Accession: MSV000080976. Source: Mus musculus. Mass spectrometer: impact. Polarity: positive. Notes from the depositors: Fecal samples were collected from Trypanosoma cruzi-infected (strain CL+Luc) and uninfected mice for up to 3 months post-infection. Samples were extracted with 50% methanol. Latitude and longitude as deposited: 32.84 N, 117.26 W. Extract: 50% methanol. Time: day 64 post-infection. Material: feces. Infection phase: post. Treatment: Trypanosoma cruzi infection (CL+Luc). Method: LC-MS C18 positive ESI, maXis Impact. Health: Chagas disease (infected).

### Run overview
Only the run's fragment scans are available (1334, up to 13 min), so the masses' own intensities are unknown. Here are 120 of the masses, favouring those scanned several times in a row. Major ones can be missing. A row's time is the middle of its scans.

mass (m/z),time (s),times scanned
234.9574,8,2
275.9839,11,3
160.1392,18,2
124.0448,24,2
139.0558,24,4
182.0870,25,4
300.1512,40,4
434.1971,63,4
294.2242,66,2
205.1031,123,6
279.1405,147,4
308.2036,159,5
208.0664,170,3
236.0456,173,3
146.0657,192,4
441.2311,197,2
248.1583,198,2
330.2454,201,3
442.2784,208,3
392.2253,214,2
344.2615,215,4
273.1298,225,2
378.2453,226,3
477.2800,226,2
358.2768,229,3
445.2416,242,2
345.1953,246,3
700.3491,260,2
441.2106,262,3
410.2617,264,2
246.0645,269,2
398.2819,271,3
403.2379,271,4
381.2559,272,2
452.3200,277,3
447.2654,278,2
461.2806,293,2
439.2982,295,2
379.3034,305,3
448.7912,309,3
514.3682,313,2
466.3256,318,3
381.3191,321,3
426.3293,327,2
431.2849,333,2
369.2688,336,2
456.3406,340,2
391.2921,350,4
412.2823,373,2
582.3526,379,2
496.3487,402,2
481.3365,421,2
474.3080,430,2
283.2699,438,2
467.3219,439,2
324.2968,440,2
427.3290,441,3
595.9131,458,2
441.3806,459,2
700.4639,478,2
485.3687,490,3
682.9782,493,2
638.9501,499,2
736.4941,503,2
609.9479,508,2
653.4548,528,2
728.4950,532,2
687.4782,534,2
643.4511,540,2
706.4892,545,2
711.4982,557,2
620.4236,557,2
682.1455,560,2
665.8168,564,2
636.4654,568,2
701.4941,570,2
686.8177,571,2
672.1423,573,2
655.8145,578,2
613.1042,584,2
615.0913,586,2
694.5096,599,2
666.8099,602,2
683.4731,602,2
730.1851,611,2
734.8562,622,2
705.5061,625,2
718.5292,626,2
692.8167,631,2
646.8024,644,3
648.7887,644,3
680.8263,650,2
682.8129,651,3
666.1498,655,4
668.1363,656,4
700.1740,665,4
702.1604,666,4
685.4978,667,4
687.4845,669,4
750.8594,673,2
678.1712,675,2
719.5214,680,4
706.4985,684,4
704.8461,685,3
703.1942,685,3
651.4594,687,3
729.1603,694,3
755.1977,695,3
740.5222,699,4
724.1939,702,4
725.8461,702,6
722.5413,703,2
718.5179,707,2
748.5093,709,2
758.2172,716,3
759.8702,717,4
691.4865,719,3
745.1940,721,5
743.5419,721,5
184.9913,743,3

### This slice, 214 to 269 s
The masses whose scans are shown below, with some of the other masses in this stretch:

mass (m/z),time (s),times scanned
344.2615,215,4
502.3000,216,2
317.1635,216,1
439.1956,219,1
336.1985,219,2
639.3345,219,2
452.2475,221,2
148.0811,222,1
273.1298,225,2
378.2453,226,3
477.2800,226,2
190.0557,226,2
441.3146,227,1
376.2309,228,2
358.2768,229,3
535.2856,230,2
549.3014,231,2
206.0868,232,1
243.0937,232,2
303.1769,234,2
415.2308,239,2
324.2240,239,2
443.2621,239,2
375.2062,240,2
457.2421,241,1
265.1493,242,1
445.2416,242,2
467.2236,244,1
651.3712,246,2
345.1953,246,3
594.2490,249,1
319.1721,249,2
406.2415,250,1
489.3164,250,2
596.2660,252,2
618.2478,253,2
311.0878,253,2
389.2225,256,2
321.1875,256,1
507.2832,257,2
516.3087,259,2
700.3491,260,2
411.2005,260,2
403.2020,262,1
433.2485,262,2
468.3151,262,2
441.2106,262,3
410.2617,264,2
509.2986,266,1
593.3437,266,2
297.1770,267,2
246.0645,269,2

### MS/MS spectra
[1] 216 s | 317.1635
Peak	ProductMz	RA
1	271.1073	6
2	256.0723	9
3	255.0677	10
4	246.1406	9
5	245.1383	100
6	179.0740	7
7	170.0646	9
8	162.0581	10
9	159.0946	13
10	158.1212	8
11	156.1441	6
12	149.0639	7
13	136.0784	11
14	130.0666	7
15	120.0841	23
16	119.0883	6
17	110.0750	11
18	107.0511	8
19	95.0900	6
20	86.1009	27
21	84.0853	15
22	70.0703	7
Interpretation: Low-mass fragments fit 130.0666 C9H8N+.

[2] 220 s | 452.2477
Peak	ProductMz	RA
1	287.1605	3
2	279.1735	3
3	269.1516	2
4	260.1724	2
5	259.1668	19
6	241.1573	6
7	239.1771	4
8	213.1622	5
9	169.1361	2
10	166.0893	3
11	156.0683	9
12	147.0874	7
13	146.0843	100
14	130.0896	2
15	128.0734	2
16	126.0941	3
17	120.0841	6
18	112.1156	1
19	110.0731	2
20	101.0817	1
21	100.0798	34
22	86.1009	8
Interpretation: Ion formula probably C20H38NO10+. The call may need more than this one scan. Some main peaks are unassigned, so the spectrum may be mixed.

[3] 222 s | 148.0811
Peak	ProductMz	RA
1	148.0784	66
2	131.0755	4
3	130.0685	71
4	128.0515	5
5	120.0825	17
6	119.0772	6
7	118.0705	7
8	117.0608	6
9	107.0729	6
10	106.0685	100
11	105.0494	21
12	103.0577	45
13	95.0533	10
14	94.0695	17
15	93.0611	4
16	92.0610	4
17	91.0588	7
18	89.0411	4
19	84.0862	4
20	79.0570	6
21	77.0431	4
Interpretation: Ranked ion formulas (unconfirmed): C6H14NOS+, score 0.35.

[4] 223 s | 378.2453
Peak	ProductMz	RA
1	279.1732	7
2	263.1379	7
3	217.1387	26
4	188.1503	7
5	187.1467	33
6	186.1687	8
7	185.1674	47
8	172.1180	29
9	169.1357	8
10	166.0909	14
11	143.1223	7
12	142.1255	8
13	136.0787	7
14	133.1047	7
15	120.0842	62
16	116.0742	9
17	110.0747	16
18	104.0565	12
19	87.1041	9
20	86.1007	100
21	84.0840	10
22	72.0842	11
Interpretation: Unassigned.

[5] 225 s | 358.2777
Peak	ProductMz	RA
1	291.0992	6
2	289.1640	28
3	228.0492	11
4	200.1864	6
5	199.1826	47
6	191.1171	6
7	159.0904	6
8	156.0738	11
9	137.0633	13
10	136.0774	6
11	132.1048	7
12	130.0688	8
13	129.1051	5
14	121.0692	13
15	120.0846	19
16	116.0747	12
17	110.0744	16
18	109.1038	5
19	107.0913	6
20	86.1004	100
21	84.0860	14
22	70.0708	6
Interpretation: Ion formula probably C20H40NO2S+. The call may need more than this one scan. Some main peaks are unassigned, so the spectrum may be mixed.

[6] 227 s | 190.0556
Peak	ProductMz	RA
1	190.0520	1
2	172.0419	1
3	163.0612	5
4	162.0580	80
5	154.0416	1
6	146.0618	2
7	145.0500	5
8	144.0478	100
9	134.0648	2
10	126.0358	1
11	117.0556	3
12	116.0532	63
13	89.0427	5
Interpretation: Likely formula C7H11NO3S ([M+H]+, ion C7H12NO3S+). (p = 0.89). Likely class: Carboxylic acids and derivatives.
Fragment ions:
89.0427: C4H9S+
116.0532: C5H10NS+ (C2H2O3 lost)
144.0478: C6H10NOS+ (CH2O2 lost)
162.0580: C6H12NO2S+ (CO lost)

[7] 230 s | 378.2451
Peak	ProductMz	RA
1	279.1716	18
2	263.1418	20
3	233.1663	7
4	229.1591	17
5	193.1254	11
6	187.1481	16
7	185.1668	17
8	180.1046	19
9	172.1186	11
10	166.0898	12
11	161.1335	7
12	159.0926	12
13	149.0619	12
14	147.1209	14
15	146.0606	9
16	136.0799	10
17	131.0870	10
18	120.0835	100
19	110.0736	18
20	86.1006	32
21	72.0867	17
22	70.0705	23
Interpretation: Ion formula probably C20H32N3O4+. Some main peaks are unassigned, so the spectrum may be mixed.

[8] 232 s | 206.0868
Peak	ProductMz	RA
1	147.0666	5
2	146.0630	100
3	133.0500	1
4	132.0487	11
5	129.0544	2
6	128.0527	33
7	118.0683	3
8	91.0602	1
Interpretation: Ranked ion formulas (unconfirmed): C8H16NO3S+, score 0.66. If C8H16NO3S+: fragment formulas: 146.0630 C6H12NOS+, 132.0487 C5H10NOS+, 128.0527 C6H10NS+.

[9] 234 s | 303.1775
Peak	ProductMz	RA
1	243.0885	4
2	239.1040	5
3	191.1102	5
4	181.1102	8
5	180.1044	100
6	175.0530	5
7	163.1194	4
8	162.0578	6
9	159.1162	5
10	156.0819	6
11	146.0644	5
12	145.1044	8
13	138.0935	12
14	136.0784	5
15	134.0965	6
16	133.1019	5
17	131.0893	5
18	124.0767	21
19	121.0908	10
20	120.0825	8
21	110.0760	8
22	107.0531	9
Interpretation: Low-mass fragments fit 138.0935 C8H12NO+.

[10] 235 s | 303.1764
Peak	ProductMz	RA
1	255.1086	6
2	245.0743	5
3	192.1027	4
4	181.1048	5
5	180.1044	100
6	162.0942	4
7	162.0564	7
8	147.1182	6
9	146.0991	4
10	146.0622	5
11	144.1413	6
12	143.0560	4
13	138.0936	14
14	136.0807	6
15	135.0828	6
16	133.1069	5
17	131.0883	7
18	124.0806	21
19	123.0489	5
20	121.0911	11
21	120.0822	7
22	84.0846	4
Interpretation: Low-mass fragments fit 147.1182 C11H15+, 138.0936 C8H12NO+.

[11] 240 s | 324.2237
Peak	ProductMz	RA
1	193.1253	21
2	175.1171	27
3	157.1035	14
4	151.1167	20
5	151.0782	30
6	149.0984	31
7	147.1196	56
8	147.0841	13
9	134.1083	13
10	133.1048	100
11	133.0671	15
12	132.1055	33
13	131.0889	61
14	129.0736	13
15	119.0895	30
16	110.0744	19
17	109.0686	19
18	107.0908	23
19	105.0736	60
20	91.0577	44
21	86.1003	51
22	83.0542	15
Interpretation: No confident match or formula.

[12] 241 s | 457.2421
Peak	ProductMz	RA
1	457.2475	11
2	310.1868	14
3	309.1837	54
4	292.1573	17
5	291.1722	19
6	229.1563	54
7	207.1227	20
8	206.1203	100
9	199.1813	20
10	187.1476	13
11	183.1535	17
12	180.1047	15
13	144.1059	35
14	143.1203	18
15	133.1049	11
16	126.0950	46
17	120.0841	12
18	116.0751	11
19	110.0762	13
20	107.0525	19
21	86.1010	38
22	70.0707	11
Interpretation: Low-mass fragments fit 143.1203 C7H15N2O+.

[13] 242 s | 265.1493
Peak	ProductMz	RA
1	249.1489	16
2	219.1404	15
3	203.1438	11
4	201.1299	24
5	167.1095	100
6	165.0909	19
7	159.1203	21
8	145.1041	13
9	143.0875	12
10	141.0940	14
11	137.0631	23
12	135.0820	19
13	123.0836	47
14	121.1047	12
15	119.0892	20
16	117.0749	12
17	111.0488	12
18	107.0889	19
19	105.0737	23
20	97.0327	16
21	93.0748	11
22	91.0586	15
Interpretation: Losses from the precursor: C6H10O4 to 119.0892.

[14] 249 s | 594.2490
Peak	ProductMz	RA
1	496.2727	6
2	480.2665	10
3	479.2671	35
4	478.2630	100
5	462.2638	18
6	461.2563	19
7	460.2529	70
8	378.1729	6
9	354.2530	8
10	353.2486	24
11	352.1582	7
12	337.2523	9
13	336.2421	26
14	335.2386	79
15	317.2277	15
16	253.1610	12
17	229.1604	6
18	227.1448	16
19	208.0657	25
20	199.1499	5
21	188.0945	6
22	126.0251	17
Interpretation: Likely formula C26H43NO10S2 ([M+H]+, ion C26H44NO10S2+). (p = 0.84). Likely class: Steroids and steroid derivatives.
Fragment ions:
188.0945: C8H14NO4+
199.1499: C15H19+
208.0657: C7H14NO4S+
227.1448: C16H19O+
229.1604: C16H21O+
253.1610: C18H21O+
317.2277: C24H29+
335.2386: C24H31O+
337.2523: C24H33O+
352.1582: C18H26NO4S+
353.2486: C24H33O2+

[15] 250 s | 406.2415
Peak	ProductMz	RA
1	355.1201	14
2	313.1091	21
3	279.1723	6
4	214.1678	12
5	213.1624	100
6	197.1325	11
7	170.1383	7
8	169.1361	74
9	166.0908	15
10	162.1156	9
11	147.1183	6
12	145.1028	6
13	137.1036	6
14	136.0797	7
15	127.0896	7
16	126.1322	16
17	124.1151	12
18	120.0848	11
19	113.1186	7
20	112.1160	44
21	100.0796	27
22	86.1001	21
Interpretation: Low-mass fragments fit 169.1361 C9H17N2O+, 147.1183 C11H15+, 145.1028 C11H13+.

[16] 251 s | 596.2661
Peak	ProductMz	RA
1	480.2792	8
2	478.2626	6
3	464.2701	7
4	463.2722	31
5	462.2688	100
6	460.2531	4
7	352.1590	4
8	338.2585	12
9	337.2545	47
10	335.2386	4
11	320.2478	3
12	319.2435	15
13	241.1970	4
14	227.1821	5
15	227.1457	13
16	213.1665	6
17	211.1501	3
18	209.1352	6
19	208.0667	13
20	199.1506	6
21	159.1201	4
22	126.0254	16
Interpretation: Tentatively 3-Sulfocholyltaurine, CC(CCC(=O)NCCS(=O)(=O)O)C1CCC2C3C(O)CC4CC(OS(=O)(=O)O)CCC4(C)C3CC(O)C12C or a related isomer (C26H45NO10S2, [M+H]+). (p = 0.53). Likely class: Steroids and steroid derivatives.
Possible structures for C26H45NO10S2 [M+H]+ (probability):
3-Sulfocholyltaurine, CC(CCC(=O)NCCS(=O)(=O)O)C1CCC2C3C(O)CC4CC(OS(=O)(=O)O)CCC4(C)C3CC(O)C12C: 40%
CC(CCC(=O)NCCS(=O)(=O)O)C1CCC2C3C(OS(=O)(=O)O)CC4CC(O)CCC4(C)C3CC(O)C12C: 13%
CC(CCC(=O)NCCS(=O)(=O)O)C1CCC2C3C(OS(=O)(=O)O)C(O)C4CC(O)CCC4(C)C3CCC12C: 6%
none of these: 41%
Fragment ions:
199.1506: C15H19+
208.0667: C7H14NO4S+
319.2435: C24H31+
335.2386: C24H31O+
337.2545: C24H33O+

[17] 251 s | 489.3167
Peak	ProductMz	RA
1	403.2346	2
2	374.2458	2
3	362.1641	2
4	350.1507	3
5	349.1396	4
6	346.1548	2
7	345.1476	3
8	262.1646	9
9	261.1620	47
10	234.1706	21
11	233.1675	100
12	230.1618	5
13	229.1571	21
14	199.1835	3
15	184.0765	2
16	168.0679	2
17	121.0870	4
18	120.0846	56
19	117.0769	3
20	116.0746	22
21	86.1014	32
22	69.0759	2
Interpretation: Ion formula probably C31H41N2O3+. The call may need more than this one scan. (p = 0.57).
Fragment ions:
229.1571: C11H21N2O3+
261.1620: C15H21N2O2+

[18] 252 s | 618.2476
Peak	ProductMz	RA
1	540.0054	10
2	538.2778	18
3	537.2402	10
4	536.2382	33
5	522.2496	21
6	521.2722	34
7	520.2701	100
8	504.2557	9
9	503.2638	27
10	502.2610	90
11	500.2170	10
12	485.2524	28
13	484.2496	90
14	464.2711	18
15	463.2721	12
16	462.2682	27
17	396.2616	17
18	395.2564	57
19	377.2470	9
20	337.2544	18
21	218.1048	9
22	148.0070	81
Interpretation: Comes out with scan 16, and together they fit one molecule, C26H45NO10S2, as [M+H]+ there and [M+Na]+ here. From this scan alone: Ion formula probably C26H46NNaO10PS+. (p = 0.58).
Possible structures for C26H46NO10PS [M+Na]+ (probability):
CC(CCC(=O)NCCS(=O)(=O)O)C1CCC2C3C(O)CC4CC(OP(=O)(O)O)CCC4(C)C3CC(O)C12C: 15%
none of these: 85%
Fragment ions:
148.0070: C4H6NO3S+
218.1048: C9H16NO5+

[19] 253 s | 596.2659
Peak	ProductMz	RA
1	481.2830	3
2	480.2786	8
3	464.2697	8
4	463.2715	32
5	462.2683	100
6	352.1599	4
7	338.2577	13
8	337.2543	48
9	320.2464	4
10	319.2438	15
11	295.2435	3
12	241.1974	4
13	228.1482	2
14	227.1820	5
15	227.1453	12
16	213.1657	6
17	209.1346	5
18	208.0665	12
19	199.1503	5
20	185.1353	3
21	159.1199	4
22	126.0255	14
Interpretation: Tentatively 3-Sulfocholyltaurine, CC(CCC(=O)NCCS(=O)(=O)O)C1CCC2C3C(O)CC4CC(OS(=O)(=O)O)CCC4(C)C3CC(O)C12C or a related isomer (C26H45NO10S2, [M+H]+). (p = 0.53). Likely class: Steroids and steroid derivatives.
Possible structures for C26H45NO10S2 [M+H]+ (probability):
3-Sulfocholyltaurine, CC(CCC(=O)NCCS(=O)(=O)O)C1CCC2C3C(O)CC4CC(OS(=O)(=O)O)CCC4(C)C3CC(O)C12C: 40%
CC(CCC(=O)NCCS(=O)(=O)O)C1CCC2C3C(OS(=O)(=O)O)CC4CC(O)CCC4(C)C3CC(O)C12C: 13%
CC(CCC(=O)NCCS(=O)(=O)O)C1CCC2C3C(OS(=O)(=O)O)C(O)C4CC(O)CCC4(C)C3CCC12C: 6%
none of these: 41%
Fragment ions:
199.1503: C15H19+
208.0665: C7H14NO4S+
209.1346: C16H17+
213.1657: C16H21+
227.1453: C16H19O+
227.1820: C17H23+
319.2438: C24H31+
337.2543: C24H33O+

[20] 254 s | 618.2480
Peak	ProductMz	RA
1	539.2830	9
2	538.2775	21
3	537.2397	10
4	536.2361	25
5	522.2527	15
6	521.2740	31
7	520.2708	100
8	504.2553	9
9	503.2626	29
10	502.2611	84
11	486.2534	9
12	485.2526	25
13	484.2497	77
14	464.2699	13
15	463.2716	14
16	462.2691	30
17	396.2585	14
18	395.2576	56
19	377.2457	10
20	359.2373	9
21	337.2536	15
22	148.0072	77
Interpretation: Comes out with scan 16, and the two masses fit one molecule, C26H45NO10S2, as [M+H]+ there and [M+Na]+ here. From this scan alone: Ion formula probably C26H46NNaO10PS+. (p = 0.58).
Possible structures for C26H46NO10PS [M+Na]+ (probability):
CC(CCC(=O)NCCS(=O)(=O)O)C1CCC2C3C(O)CC4CC(OP(=O)(O)O)CCC4(C)C3CC(O)C12C: 15%
none of these: 85%
Fragment ions:
148.0072: C4H6NO3S+

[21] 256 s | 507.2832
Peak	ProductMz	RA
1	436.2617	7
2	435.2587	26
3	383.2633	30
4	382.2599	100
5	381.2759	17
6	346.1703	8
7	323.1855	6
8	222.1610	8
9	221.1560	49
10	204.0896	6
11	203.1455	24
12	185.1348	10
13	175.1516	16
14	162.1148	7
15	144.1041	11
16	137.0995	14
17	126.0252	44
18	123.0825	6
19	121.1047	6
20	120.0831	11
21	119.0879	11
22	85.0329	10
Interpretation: Low-mass fragments fit 144.1041 C7H14NO2+, 123.0825 C8H11O+.

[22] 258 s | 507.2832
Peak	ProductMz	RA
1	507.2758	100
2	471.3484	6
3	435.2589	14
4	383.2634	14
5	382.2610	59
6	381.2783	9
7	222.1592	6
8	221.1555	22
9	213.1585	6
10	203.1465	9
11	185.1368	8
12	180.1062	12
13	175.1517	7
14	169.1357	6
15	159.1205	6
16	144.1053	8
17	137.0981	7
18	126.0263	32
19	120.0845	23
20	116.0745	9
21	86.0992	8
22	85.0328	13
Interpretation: Low-mass fragments fit 169.1357 C9H17N2O+, 137.0981 C9H13O+.

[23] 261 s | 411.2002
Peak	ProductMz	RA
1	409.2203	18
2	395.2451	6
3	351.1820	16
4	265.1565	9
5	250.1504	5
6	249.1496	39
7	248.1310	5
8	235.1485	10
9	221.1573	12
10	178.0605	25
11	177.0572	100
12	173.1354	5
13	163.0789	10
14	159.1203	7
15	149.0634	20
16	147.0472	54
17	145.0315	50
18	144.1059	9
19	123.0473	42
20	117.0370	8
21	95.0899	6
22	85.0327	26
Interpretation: Losses from the precursor: C2H4O2 to 351.1820, C6H10O5 to 249.1496.

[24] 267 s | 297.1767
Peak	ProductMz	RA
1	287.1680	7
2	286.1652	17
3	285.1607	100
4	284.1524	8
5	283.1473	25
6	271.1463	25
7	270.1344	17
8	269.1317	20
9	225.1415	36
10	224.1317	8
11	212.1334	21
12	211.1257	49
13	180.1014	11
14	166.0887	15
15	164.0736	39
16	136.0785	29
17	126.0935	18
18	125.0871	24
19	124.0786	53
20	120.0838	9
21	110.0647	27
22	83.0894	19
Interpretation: Low-mass fragments fit 126.0935 C7H12NO+.

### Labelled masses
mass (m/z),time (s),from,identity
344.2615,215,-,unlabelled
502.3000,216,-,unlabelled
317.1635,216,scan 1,unlabelled
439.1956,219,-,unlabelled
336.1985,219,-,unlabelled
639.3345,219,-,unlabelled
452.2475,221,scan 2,tentatively C20H38NO10+ (the spectrum may be mixed)
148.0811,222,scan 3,unlabelled
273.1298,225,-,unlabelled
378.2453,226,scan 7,tentatively C20H32N3O4+ (the spectrum may be mixed)
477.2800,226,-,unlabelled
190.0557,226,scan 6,probably C7H11NO3S [M+H]+
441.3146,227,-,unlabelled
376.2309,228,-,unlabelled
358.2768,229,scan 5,tentatively C20H40NO2S+ (the spectrum may be mixed)
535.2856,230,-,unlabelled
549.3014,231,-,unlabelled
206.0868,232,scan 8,unlabelled
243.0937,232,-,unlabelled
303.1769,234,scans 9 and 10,unlabelled
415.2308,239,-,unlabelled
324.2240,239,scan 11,unlabelled
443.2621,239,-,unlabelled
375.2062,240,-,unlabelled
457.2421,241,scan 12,unlabelled
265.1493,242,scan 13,unlabelled
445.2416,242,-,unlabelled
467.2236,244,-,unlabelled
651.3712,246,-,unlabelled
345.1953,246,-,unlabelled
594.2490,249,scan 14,probably C26H43NO10S2 [M+H]+
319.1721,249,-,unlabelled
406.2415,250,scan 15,unlabelled
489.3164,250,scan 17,tentatively C31H41N2O3+
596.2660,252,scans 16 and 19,"tentatively 3-Sulfocholyltaurine or an isomer, C26H45NO10S2 [M+H]+"
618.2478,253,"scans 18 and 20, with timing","tentatively C26H46NNaO10PS+, though it may just be [M+Na]+ of the molecule that gives 596.2660 (tentatively 3-Sulfocholyltaurine or an isomer)"
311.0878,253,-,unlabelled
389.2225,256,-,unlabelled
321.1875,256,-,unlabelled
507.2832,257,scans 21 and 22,unlabelled
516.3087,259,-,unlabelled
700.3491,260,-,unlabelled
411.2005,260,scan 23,unlabelled
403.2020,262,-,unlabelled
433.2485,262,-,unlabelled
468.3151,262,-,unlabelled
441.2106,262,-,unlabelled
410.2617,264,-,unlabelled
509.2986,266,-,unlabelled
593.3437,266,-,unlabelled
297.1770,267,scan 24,unlabelled
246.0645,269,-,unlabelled